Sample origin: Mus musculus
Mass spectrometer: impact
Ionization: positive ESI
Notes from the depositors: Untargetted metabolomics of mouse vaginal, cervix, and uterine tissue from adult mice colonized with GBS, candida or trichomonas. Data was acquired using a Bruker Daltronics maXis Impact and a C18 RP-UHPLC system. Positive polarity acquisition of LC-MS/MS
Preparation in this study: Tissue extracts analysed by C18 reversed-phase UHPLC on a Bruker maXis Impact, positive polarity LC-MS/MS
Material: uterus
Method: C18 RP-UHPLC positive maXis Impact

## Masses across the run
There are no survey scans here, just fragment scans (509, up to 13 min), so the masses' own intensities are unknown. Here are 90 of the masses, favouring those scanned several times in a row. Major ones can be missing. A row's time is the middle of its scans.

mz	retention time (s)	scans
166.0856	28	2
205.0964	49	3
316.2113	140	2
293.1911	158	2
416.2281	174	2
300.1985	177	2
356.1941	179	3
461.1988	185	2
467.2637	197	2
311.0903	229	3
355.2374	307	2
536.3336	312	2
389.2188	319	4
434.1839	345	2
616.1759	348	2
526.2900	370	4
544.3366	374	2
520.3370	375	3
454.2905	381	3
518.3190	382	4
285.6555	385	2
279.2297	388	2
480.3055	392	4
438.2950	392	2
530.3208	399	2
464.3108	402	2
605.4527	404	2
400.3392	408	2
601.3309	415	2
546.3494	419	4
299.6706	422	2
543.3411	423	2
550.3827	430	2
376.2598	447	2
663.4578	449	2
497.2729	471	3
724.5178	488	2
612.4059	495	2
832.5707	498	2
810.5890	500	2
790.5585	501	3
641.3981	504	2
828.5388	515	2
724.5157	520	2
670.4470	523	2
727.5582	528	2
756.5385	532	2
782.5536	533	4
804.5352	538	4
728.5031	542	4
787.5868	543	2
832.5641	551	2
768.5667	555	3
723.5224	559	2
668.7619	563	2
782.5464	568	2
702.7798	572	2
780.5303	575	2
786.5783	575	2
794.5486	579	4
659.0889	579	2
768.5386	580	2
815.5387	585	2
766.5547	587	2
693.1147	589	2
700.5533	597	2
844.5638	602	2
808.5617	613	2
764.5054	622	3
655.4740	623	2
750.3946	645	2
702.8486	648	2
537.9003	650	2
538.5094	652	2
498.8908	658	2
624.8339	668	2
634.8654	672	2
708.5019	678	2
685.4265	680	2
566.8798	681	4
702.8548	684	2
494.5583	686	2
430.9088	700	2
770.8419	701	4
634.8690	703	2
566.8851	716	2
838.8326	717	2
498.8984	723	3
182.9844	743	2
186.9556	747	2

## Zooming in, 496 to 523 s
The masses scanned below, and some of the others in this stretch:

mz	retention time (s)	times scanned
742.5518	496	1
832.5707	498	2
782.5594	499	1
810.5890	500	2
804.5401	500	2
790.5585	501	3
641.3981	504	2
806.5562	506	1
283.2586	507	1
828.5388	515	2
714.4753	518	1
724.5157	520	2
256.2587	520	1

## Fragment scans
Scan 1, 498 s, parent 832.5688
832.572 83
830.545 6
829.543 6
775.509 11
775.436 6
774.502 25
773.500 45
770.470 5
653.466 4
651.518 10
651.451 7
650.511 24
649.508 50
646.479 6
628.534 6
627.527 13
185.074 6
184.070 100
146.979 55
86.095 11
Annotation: Tentative composition C46H84NNaO8P+.
Fragment ions:
  m/z 832.572 precursor
  m/z 774.502 C42H74NNaO8P+ (loss of C4H10)
  m/z 773.500 C43H75NaO8P+ (loss of C3H9N)
  m/z 646.479 C35H69NO7P+ (loss of C11H15NaO)
  m/z 86.095 C5H12N+

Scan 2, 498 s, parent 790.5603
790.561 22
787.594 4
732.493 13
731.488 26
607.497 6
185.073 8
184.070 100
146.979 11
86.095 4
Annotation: Tentative composition C44H82NNaO7P+.
Fragment ions:
  m/z 790.561 precursor
  m/z 731.488 C41H73NaO7P+ (loss of C3H9N)
  m/z 86.095 C5H12N+

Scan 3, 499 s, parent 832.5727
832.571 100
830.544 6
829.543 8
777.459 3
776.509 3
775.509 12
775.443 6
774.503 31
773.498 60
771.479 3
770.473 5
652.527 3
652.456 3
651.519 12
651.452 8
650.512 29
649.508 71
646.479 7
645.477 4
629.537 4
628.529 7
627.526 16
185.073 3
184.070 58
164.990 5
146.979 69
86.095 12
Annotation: Tentative composition C46H84NNaO8P+.
Fragment ions:
  m/z 832.571 precursor
  m/z 774.503 C42H74NNaO8P+ (loss of C4H10)
  m/z 773.498 C43H75NaO8P+ (loss of C3H9N)
  m/z 86.095 C5H12N+

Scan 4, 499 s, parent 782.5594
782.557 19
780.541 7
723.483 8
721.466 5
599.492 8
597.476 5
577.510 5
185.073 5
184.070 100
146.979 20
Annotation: Tentative composition C42H82NNaO8P+.
Fragment ions:
  m/z 782.557 precursor
  m/z 723.483 C39H73NaO8P+ (loss of C3H9N)

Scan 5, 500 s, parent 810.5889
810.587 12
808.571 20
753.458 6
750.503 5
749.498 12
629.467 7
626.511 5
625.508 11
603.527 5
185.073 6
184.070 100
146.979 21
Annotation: Composition C46H85NO8P+; not identified further. This scan alone may not settle the call.

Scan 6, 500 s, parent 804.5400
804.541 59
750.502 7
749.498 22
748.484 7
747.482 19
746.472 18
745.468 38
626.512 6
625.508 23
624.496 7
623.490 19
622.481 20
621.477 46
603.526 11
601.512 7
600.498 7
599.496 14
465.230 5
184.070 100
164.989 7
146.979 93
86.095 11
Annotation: Composition C44H80NNaO8P+; not identified further. Class: Glycerophospholipids.
Fragment ions:
  m/z 804.541 precursor
  m/z 749.498 C41H75NaO8P+ (loss of C3H5N)
  m/z 745.468 C41H71NaO8P+ (loss of C3H9N)
  m/z 86.095 C5H12N+

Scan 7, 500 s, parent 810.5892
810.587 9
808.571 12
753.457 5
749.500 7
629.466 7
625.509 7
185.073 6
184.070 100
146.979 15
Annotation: Tentative composition C46H85NO8P+. This scan alone may not settle the call.

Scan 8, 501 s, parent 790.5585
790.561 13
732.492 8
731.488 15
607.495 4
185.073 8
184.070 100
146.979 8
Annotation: Composition C42H81NO10P+; not identified further. This scan alone may not settle the call.

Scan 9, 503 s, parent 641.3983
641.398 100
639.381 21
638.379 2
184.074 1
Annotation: Tentative composition C36H58NaO8+. This scan alone may not settle the call.

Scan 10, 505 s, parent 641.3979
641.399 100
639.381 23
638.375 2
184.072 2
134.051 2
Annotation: Tentative composition C36H58NaO8+. This scan alone may not settle the call.

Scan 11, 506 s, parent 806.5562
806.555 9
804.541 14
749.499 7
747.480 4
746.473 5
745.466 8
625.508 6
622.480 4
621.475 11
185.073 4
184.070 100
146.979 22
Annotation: Composition C46H81NO8P+; not identified further.

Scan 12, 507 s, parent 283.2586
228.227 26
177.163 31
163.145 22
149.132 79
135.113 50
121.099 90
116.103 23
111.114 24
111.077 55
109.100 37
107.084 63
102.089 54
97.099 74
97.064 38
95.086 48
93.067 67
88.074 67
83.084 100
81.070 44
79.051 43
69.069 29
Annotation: Ion C18H35O2+, likely [M+H]+ of C18H34O2; structure open.
Fragment ions:
  m/z 149.132 C11H17+
  m/z 121.099 C9H13+
  m/z 109.100 C8H13+ (loss of C10H22O2)
  m/z 107.084 C8H11+
  m/z 97.099 C7H13+ (loss of C11H22O2)
  m/z 97.064 C6H9O+ (loss of C12H26O)
  m/z 95.086 C7H11+ (loss of C11H24O2)
  m/z 83.084 C6H11+
  m/z 81.070 C6H9+
  m/z 69.069 C5H9+

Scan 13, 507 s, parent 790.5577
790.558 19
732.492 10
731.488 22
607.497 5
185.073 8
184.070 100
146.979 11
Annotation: Composition C42H81NO10P+; not identified further. This scan alone may not settle the call.

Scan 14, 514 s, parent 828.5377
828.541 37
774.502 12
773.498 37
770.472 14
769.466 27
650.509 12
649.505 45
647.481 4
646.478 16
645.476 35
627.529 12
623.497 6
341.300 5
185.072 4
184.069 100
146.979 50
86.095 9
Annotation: Tentative composition C46H80NNaO8P+.
Fragment ions:
  m/z 828.541 precursor
  m/z 773.498 C43H75NaO8P+ (loss of C3H5N)
  m/z 770.472 C42H70NNaO8P+ (loss of C4H10)
  m/z 769.466 C43H71NaO8P+ (loss of C3H9N)
  m/z 341.300 C21H41O3+
  m/z 86.095 C5H12N+

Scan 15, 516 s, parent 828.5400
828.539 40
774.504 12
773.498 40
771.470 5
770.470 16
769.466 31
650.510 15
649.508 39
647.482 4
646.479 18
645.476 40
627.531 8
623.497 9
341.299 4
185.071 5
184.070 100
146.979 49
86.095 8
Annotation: Tentative composition C46H80NNaO8P+.
Fragment ions:
  m/z 828.539 precursor
  m/z 773.498 C43H75NaO8P+ (loss of C3H5N)
  m/z 770.470 C42H70NNaO8P+ (loss of C4H10)
  m/z 769.466 C43H71NaO8P+ (loss of C3H9N)
  m/z 86.095 C5H12N+

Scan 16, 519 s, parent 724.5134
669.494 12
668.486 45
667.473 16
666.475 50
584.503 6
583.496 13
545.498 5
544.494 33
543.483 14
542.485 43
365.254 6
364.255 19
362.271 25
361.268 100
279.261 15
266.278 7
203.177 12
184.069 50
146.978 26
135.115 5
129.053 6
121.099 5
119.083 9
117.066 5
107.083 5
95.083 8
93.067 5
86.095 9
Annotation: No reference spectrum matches. Formula: undetermined. Precursor loses C2H8NO4P to 583.496. By mass alone: 86.095 C5H12N+.

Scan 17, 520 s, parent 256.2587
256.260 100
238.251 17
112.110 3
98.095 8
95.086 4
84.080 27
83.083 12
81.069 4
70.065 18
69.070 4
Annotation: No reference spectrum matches. Formula: undetermined.

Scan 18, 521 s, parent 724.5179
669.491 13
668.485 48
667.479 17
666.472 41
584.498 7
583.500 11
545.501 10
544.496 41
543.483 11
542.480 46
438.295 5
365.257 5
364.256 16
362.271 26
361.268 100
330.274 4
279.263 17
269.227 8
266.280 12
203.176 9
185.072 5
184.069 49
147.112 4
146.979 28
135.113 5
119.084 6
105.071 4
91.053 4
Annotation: Composition C41H75NO7P+; not identified further.

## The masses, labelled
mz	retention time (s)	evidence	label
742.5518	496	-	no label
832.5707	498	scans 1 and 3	tentatively C46H84NNaO8P+
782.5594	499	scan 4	tentatively C42H82NNaO8P+
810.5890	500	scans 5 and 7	probably C46H85NO8P+
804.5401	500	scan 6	C44H80NNaO8P+
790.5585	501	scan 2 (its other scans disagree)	tentatively C44H82NNaO7P+
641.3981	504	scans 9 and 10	tentatively C36H58NaO8+
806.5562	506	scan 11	probably C46H81NO8P+
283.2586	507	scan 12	probably C18H34O2 [M+H]+
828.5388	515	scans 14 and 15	tentatively C46H80NNaO8P+
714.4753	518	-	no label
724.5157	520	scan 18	probably C41H75NO7P+
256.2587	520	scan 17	no label